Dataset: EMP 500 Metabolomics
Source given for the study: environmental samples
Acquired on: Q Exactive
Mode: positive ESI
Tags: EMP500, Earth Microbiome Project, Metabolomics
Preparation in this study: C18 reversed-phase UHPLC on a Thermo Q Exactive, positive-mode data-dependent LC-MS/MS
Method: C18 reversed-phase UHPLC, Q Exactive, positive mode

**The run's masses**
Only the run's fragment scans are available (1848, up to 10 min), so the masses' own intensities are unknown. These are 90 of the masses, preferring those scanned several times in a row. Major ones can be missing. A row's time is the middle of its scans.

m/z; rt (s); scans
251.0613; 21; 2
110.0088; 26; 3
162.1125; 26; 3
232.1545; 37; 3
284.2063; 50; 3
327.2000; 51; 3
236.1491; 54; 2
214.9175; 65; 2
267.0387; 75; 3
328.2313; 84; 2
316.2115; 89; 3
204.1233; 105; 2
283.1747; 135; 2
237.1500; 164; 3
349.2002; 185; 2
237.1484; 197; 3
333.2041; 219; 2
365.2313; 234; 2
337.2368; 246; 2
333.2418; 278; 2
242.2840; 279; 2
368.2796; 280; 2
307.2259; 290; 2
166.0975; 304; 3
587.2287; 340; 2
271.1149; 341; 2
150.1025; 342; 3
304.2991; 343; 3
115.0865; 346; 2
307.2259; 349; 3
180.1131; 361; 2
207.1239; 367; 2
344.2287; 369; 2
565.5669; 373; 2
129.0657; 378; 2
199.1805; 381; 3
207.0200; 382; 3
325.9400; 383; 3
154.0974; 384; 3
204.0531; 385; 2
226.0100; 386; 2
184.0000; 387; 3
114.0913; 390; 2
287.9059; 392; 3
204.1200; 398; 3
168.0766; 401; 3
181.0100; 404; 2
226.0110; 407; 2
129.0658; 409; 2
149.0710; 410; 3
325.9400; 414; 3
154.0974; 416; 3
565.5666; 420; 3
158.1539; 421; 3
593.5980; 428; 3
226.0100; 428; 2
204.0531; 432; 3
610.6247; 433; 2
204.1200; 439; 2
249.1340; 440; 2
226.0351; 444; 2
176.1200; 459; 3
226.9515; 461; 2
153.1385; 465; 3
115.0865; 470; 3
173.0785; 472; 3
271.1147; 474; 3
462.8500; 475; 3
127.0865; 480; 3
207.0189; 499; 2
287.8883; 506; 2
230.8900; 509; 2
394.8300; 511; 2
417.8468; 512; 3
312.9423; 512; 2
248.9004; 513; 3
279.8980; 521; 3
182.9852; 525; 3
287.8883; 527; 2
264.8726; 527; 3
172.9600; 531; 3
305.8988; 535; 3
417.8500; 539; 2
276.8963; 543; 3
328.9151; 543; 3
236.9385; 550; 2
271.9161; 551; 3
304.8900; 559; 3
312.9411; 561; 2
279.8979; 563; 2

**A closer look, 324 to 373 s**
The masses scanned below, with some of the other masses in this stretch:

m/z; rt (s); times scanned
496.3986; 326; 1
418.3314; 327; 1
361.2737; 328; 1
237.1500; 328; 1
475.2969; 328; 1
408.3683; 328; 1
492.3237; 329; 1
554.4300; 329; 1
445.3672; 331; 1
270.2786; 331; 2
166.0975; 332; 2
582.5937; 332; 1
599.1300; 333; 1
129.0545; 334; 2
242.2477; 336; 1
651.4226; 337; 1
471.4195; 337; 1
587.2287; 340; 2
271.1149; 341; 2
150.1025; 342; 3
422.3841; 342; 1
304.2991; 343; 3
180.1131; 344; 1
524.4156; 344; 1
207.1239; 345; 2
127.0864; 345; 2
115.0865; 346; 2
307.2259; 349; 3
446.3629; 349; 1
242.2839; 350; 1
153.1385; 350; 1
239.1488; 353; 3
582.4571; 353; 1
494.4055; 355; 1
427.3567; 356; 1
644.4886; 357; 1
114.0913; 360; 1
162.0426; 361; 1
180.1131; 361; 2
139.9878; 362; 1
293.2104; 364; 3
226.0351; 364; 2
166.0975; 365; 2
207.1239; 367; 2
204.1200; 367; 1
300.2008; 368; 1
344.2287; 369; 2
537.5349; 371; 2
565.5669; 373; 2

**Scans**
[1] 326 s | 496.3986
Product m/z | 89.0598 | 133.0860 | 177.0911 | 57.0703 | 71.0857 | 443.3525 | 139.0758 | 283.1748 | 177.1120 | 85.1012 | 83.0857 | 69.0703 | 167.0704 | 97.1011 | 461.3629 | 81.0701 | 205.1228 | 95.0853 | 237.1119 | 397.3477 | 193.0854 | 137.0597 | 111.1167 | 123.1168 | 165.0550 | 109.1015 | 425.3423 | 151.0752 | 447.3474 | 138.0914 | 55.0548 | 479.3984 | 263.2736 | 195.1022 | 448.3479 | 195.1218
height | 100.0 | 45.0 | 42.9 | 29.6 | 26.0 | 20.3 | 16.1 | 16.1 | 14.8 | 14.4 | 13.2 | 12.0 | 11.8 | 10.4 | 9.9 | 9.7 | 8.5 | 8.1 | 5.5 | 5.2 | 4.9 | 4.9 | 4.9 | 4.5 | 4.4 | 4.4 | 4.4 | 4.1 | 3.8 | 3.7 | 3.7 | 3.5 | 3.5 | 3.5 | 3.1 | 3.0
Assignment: Best ion formula, uncertain: C29H54NO5+. This scan alone may not settle the call. Estimated probability 0.77.
Peak assignments:
  57.0703 C4H9+
  69.0703 C5H9+
  71.0857 C5H11+
  81.0701 C6H9+
  83.0857 C6H11+
  85.1012 C6H13+
  95.0853 C7H11+
  97.1011 C7H13+
  109.1015 C8H13+
  111.1167 C8H15+
  123.1168 C9H15+
  137.0597 C8H9O2+
  139.0758 C8H11O2+
  151.0752 C9H11O2+
  165.0550 C9H9O3+
  167.0704 C9H11O3+
  177.0911 C11H13O2+
  193.0854 C11H13O3+
  205.1228 C13H17O2+
  237.1119 C13H17O4+
  397.3477 C28H45O+
  425.3423 C29H45O2+
  443.3525 C29H47O3+ (loss of 2 H2O + NH3)
  461.3629 C29H49O4+ (loss of H2O + NH3)

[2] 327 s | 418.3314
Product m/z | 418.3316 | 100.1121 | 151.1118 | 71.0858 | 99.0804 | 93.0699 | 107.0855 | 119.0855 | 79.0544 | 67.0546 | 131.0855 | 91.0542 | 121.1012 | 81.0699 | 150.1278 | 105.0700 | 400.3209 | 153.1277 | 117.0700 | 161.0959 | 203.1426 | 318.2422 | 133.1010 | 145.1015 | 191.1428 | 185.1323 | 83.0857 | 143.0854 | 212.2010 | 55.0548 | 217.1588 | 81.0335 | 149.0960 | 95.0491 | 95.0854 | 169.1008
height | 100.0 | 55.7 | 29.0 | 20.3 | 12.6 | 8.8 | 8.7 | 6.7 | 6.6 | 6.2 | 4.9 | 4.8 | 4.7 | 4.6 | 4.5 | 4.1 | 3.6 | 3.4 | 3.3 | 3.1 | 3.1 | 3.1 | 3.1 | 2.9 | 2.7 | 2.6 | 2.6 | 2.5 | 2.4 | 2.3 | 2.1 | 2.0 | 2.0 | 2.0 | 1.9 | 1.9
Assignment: Composition C26H44NO3+; not identified further. Estimated probability 0.97.
Peak assignments:
  55.0548 C4H7+
  67.0546 C5H7+
  71.0858 C5H11+
  79.0544 C6H7+
  81.0699 C6H9+
  83.0857 C6H11+
  91.0542 C7H7+
  93.0699 C7H9+
  99.0804 C6H11O+
  100.1121 C6H14N+
  105.0700 C8H9+
  107.0855 C8H11+
  117.0700 C9H9+
  119.0855 C9H11+
  121.1012 C9H13+
  131.0855 C10H11+
  133.1010 C10H13+
  143.0854 C11H11+
  145.1015 C11H13+
  150.1278 C10H16N+
  151.1118 C10H15O+
  153.1277 C10H17O+
  161.0959 C11H13O+
  185.1323 C14H17+
  191.1428 C13H19O+
  203.1426 C14H19O+
  212.2010 C13H26NO+
  318.2422 C20H32NO2+ (loss of C6H12O)
  400.3209 C26H42NO2+ (loss of H2O)
  418.3316 C26H44NO3+ precursor

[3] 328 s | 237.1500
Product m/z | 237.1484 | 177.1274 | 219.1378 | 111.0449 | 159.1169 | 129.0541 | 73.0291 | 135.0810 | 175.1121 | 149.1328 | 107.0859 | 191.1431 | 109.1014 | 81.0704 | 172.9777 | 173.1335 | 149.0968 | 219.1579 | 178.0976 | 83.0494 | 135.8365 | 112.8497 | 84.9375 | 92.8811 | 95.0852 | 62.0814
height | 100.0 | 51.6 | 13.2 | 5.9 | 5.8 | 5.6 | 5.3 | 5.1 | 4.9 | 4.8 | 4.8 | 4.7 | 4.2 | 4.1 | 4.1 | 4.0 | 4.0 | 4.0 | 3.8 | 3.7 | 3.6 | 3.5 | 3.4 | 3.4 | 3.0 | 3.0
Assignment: Best ion formula, uncertain: C14H21O3+. This spectrum alone may not be enough to confirm it. Estimated probability 0.72.
Peak assignments:
  73.0291 C3H5O2+ (loss of C11H16O)
  81.0704 C6H9+ (loss of C8H12O3)
  83.0494 C5H7O+ (loss of C9H14O2)
  95.0852 C7H11+ (loss of C7H10O3)
  107.0859 C8H11+ (loss of C6H10O3)
  109.1014 C8H13+ (loss of C6H8O3)
  111.0449 C6H7O2+ (loss of C8H14O)
  129.0541 C6H9O3+ (loss of C8H12)
  135.0810 C9H11O+ (loss of C5H10O2)
  149.0968 C10H13O+ (loss of C4H8O2)
  149.1328 C11H17+ (loss of C3H4O3)
  159.1169 C12H15+ (loss of C2H6O3)
  173.1335 C13H17+ (loss of CH2O2 + H2O)
  175.1121 C12H15O+ (loss of C2H6O2)
  177.1274 C12H17O+ (loss of C2H4O2)
  191.1431 C13H19O+ (loss of CH2O2)
  219.1378 C14H19O2+ (loss of H2O)
  237.1484 C14H21O3+ precursor

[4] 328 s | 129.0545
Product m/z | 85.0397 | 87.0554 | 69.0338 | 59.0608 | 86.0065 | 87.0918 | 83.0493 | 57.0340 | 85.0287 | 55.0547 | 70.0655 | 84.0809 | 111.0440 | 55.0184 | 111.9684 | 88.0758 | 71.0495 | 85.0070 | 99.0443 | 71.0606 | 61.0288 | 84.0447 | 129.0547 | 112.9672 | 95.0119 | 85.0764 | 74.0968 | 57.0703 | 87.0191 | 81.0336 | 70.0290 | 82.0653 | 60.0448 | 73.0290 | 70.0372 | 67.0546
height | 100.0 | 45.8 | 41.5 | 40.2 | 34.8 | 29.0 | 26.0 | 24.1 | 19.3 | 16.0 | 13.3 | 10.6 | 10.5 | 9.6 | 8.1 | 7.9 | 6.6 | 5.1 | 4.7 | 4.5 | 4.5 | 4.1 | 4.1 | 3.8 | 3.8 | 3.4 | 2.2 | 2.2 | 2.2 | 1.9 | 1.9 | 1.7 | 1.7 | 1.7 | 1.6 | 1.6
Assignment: Mass differences fit H2O to 111.0440, CH2O2 to 83.0493, C2H4O2 to 69.0338, C2H2O3 to 55.0547. By mass alone: 87.0554 C3H7N2O+, 85.0397 C3H5N2O+, 85.0287 C4H5O2+, 59.0608 C2H7N2+, 57.0340 C3H5O+, 55.0547 C4H7+, 55.0184 C3H3O+.

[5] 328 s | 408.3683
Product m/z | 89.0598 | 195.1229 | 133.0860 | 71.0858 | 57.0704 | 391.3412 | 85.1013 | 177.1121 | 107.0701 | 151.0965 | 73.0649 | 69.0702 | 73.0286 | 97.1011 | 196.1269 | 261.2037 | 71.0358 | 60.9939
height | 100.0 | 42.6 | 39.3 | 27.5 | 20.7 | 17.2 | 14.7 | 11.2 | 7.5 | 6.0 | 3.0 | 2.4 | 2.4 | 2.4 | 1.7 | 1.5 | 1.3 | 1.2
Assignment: Tentatively 2-[2-[2-(2-tetradecoxyethoxy)ethoxy]ethoxy]ethanol, CCCCCCCCCCCCCCOCCOCCOCCOCCO or a related isomer (C22H46O5, [M+NH4]+). Estimated probability 0.69. Likely class: Organooxygen compounds.
Peak assignments:
  57.0704 C4H9+
  71.0858 C5H11+
  85.1013 C6H13+
  107.0701 C4H11O3+
  151.0965 C6H15O4+
  195.1229 C8H19O5+
  391.3412 C22H47O5+ (loss of NH3)

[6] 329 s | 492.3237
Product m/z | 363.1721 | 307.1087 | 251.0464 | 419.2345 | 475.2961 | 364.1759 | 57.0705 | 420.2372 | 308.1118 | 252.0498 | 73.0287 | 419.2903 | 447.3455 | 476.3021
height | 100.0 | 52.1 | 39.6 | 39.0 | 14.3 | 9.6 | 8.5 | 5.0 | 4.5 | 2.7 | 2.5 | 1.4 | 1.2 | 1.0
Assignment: [M+NH4]+ of C28H43O4P; best candidate, uncertain: bis(2,4-ditert-butylphenyl) hydrogen phosphate, CC(C)(C)c1ccc(OP(=O)(O)Oc2ccc(C(C)(C)C)cc2C(C)(C)C)c(C(C)(C)C)c1. Estimated probability 0.64. Likely class: Organic phosphoric acids and derivatives.
Structure candidates for C28H43O4P [M+NH4]+, most likely first:
  bis(2,4-ditert-butylphenyl) hydrogen phosphate, CC(C)(C)c1ccc(OP(=O)(O)Oc2ccc(C(C)(C)C)cc2C(C)(C)C)c(C(C)(C)C)c1, p=0.64
  bis(2,6-ditert-butylphenyl) hydrogen phosphate, CC(C)(C)c1cccc(C(C)(C)C)c1OP(=O)(O)Oc1c(C(C)(C)C)cccc1C(C)(C)C, p=0.04
  bis(3,5-ditert-butylphenyl) hydrogen phosphate, CC(C)(C)c1cc(OP(=O)(O)Oc2cc(C(C)(C)C)cc(C(C)(C)C)c2)cc(C(C)(C)C)c1, p=0.03
  none of these, p=0.29
Peak assignments:
  57.0705 C4H9+
  251.0464 C12H12O4P+
  307.1087 C16H20O4P+ (loss of C12H27N)
  363.1721 C20H28O4P+ (loss of C8H19N)
  419.2345 C24H36O4P+ (loss of C4H11N)
  475.2961 C28H44O4P+ (loss of NH3)

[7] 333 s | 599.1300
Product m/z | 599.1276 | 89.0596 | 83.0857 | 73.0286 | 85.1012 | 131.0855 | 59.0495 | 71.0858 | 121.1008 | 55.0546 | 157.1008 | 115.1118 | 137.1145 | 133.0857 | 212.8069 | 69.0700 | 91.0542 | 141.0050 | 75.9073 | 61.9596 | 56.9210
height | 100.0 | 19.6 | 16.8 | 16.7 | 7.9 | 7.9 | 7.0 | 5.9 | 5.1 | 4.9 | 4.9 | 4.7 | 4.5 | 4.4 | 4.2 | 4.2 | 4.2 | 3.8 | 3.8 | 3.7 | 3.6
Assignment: Candidate ion formulas, none certain: C31H23N2O11+ 0.58. If C31H23N2O11+: assigned product ions: 157.1008 C12H13+, 131.0855 C10H11+, 91.0542 C7H7+, 89.0596 C4H9O2+, 73.0286 C3H5O2+, 69.0700 C5H9+, 59.0495 C3H7O+, 55.0546 C4H7+.

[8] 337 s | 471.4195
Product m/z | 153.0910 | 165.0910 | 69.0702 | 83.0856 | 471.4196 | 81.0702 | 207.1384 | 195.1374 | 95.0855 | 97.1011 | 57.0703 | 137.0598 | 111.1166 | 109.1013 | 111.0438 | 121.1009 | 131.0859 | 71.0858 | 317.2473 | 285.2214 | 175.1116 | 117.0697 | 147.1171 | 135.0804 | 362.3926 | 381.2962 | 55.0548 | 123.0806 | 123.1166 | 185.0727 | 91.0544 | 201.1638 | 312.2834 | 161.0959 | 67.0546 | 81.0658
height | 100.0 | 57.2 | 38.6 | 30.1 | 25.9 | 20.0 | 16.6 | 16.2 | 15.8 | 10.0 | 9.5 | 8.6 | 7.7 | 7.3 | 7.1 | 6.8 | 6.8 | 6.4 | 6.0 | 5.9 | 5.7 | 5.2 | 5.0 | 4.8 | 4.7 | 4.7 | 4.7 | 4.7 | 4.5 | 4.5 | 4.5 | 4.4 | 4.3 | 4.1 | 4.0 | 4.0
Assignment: Best ion formula, uncertain: C32H55O2+. Estimated probability 0.82.
Peak assignments:
  55.0548 C4H7+
  57.0703 C4H9+
  67.0546 C5H7+
  69.0702 C5H9+
  71.0858 C5H11+
  81.0702 C6H9+
  83.0856 C6H11+
  91.0544 C7H7+
  95.0855 C7H11+
  97.1011 C7H13+
  109.1013 C8H13+
  111.0438 C6H7O2+
  111.1166 C8H15+
  117.0697 C9H9+
  121.1009 C9H13+
  123.0806 C8H11O+
  123.1166 C9H15+
  131.0859 C10H11+
  135.0804 C9H11O+
  137.0598 C8H9O2+
  147.1171 C11H15+
  153.0910 C9H13O2+
  161.0959 C11H13O+
  165.0910 C10H13O2+
  175.1116 C12H15O+
  195.1374 C12H19O2+
  201.1638 C15H21+
  207.1384 C13H19O2+
  285.2214 C20H29O+ (loss of C12H26O)
  317.2473 C21H33O2+ (loss of C11H22)
  471.4196 C32H55O2+ precursor

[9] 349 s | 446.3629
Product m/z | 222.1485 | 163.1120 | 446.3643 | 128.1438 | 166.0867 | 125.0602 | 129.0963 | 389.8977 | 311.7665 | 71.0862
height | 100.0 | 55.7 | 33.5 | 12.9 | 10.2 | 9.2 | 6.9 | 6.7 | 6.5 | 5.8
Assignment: Best ion formula, uncertain: C28H48NO3+. Estimated probability 0.81.
Peak assignments:
  71.0862 C5H11+
  125.0602 C7H9O2+
  128.1438 C8H18N+
  163.1120 C11H15O+
  166.0867 C9H12NO2+
  222.1485 C13H20NO2+
  446.3643 C28H48NO3+ precursor

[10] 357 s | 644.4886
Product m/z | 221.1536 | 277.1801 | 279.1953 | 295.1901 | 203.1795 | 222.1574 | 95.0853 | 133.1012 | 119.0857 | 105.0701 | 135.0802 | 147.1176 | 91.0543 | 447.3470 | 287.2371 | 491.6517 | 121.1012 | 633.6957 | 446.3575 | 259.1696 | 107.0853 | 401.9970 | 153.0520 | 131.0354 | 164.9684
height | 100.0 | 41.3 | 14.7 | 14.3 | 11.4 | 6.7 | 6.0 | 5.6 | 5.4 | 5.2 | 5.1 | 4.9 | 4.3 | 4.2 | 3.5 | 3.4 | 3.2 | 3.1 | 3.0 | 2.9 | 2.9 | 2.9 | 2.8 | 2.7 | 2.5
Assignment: Best ion formula, uncertain: C39H66NO6+. Estimated probability 0.63.
Peak assignments:
  91.0543 C7H7+
  95.0853 C7H11+
  105.0701 C8H9+
  119.0857 C9H11+
  133.1012 C10H13+
  135.0802 C9H11O+
  147.1176 C11H15+
  203.1795 C15H23+
  221.1536 C14H21O2+
  277.1801 C17H25O3+
  279.1953 C17H27O3+
  295.1901 C17H27O4+
  447.3470 C28H47O4+ (loss of C11H19NO2)

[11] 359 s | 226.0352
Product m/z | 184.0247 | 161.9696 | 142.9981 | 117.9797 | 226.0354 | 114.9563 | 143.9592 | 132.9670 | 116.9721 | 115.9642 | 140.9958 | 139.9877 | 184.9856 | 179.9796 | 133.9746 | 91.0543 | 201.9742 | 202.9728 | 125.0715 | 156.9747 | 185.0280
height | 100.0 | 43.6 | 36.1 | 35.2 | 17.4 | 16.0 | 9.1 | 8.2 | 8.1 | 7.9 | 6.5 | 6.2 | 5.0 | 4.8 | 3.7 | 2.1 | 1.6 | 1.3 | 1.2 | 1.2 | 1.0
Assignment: Reads as inorganic or metal-containing ion. This scan alone may not settle the call. Estimated probability 0.78.

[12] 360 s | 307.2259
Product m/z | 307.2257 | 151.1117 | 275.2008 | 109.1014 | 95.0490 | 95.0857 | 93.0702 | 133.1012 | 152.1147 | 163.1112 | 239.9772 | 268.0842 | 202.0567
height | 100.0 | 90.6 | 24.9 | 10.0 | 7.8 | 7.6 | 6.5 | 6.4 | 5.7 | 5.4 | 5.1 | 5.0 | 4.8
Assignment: Likely formula C19H30O3 ([M+H]+, ion C19H31O3+). Estimated probability 0.71.
Peak assignments:
  93.0702 C7H9+
  95.0490 C6H7O+
  95.0857 C7H11+
  109.1014 C8H13+ (loss of C11H18O3)
  133.1012 C10H13+ (loss of C9H18O3)
  151.1117 C10H15O+ (loss of C9H16O2)
  163.1112 C11H15O+ (loss of C8H16O2)
  275.2008 C18H27O2+ (loss of CH4O)
  307.2257 C19H31O3+ precursor

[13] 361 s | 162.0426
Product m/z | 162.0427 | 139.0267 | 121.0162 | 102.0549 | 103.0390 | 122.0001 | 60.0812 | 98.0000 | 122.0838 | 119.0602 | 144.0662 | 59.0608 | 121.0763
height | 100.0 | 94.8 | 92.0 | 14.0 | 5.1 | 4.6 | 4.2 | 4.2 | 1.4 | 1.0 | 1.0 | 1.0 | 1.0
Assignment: Probably not a sample metabolite as such: calcium adduct ion, CaC2H10N4O2+. Estimated probability 0.67.

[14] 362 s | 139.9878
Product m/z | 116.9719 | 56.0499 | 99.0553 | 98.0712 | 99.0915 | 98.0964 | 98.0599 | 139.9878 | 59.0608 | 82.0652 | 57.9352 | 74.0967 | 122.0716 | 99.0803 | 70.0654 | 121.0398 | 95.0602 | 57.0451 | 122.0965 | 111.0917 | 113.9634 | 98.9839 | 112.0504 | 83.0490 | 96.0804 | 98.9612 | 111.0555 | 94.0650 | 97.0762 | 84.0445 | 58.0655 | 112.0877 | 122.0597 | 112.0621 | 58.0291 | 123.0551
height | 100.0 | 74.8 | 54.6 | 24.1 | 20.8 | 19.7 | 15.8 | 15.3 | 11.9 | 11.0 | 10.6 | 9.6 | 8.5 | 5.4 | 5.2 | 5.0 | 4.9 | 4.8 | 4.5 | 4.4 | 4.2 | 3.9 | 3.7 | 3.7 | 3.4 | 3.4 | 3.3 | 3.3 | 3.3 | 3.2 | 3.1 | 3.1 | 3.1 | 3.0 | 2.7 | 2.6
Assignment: Unknown.

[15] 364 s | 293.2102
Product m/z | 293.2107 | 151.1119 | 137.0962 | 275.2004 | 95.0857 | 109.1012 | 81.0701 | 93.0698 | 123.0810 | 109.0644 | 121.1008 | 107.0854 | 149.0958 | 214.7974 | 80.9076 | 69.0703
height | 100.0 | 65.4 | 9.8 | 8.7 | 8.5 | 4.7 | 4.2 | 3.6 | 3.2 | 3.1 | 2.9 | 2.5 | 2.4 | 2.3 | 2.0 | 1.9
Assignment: Composition C18H29O3+; not identified further. This scan alone may not settle the call. Estimated probability 0.94.
Peak assignments:
  81.0701 C6H9+
  93.0698 C7H9+
  95.0857 C7H11+ (loss of C11H18O3)
  109.0644 C7H9O+ (loss of C11H20O2)
  109.1012 C8H13+ (loss of C10H16O3)
  121.1008 C9H13+ (loss of C9H16O3)
  123.0810 C8H11O+ (loss of C10H18O2)
  137.0962 C9H13O+ (loss of C9H16O2)
  151.1119 C10H15O+ (loss of C8H14O2)
  275.2004 C18H27O2+ (loss of H2O)
  293.2107 C18H29O3+ precursor

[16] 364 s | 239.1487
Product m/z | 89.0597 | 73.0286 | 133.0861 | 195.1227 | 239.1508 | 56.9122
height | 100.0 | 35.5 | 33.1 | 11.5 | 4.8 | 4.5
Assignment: [M+H]+ of C10H22O6, probably pentaethylene glycol, OCCOCCOCCOCCOCCO. Estimated probability 0.87. Likely class: Organooxygen compounds.
Structure candidates for C10H22O6 [M+H]+, most likely first:
  pentaethylene glycol, OCCOCCOCCOCCOCCO, p=0.87
  none of these, p=0.13
Peak assignments:
  73.0286 C3H5O2+
  89.0597 C4H9O2+ from *CCOCCO
  133.0861 C6H13O3+ from *CCOCCOCCO
  195.1227 C8H19O5+ (loss of C2H4O)
  239.1508 C10H23O6+ precursor

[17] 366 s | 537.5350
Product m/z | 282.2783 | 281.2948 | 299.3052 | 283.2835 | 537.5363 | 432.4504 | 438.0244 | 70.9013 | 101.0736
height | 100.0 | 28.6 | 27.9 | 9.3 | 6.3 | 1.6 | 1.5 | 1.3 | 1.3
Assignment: Tentatively N-[2-(hexadecanoylamino)ethyl]hexadecanamide, CCCCCCCCCCCCCCCC(=O)NCCNC(=O)CCCCCCCCCCCCCCC or a related isomer (C34H68N2O2, [M+H]+). Estimated probability 0.68. Likely class: Fatty Acyls.
Peak assignments:
  281.2948 C18H37N2+
  282.2783 C18H36NO+
  299.3052 C18H39N2O+
  537.5363 C34H69N2O2+ precursor

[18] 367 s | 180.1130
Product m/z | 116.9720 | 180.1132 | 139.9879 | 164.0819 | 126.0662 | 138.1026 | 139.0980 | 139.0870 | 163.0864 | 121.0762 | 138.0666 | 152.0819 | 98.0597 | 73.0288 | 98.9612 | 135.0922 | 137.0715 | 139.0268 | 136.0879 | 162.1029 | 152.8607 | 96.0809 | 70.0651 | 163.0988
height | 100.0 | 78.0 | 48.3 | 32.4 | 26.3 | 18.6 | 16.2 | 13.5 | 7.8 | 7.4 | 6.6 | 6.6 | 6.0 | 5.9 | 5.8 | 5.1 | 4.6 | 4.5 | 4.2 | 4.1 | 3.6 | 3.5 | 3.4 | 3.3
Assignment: Best ion formula, uncertain: C9H14N3O+.

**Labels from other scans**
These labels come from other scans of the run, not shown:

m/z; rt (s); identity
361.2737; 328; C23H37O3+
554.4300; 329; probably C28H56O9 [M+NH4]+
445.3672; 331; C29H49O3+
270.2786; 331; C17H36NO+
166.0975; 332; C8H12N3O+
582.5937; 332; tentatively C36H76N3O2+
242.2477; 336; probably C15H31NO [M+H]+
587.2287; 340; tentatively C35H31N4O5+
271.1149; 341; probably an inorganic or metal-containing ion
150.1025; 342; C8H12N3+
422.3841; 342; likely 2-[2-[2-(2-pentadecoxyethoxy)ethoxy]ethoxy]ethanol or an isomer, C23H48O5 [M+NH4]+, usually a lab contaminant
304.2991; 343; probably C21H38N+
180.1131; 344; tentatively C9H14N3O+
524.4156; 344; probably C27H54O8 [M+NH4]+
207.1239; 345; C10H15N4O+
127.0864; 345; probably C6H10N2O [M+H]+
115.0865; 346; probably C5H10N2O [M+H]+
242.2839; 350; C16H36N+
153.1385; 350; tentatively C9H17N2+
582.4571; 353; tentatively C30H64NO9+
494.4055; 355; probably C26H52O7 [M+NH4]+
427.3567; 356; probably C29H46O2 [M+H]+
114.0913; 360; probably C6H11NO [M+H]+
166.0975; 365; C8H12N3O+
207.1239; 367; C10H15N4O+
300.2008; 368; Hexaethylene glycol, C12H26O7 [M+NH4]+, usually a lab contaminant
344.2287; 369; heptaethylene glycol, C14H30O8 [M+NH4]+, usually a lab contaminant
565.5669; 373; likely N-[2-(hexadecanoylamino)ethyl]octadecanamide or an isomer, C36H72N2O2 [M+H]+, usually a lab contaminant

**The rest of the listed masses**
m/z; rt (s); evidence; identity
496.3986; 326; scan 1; tentatively C29H54NO5+
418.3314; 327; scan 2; C26H44NO3+
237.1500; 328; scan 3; tentatively C14H21O3+
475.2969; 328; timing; probably [M+H]+ of the molecule that gives 492.3237 (C28H43O4P), usually a lab contaminant
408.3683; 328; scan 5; tentatively 2-[2-[2-(2-tetradecoxyethoxy)ethoxy]ethoxy]ethanol or an isomer, C22H46O5 [M+NH4]+, usually a lab contaminant
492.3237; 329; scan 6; tentatively bis(2,4-ditert-butylphenyl) hydrogen phosphate, C28H43O4P [M+NH4]+, usually a lab contaminant
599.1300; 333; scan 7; unknown
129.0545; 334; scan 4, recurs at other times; unknown (perhaps background, or a peak's tail)
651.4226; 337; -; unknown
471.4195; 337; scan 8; tentatively C32H55O2+
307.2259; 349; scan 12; probably C19H30O3 [M+H]+
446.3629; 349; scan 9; tentatively C28H48NO3+
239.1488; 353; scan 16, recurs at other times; likely pentaethylene glycol, C10H22O6 [M+H]+, usually a lab contaminant (perhaps background, or a peak's tail)
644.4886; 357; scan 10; tentatively C39H66NO6+
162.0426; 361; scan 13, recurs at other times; probably a calcium adduct ion (perhaps background, or a peak's tail)
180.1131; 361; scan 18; tentatively C9H14N3O+
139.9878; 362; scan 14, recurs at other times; unknown (perhaps background, or a peak's tail)
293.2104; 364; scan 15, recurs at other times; probably C18H29O3+ (perhaps background, or a peak's tail)
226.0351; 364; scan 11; probably an inorganic or metal-containing ion
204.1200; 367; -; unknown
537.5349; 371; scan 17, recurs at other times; tentatively N-[2-(hexadecanoylamino)ethyl]hexadecanamide or an isomer, C34H68N2O2 [M+H]+, usually a lab contaminant (perhaps background, or a peak's tail)

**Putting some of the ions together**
- At 329 s, 2 masses probably come from one molecule, tentatively bis(2,4-ditert-butylphenyl) hydrogen phosphate (C28H43O4P), usually a lab contaminant: 492.3237 [M+NH4]+ and 475.2969 [M+H]+.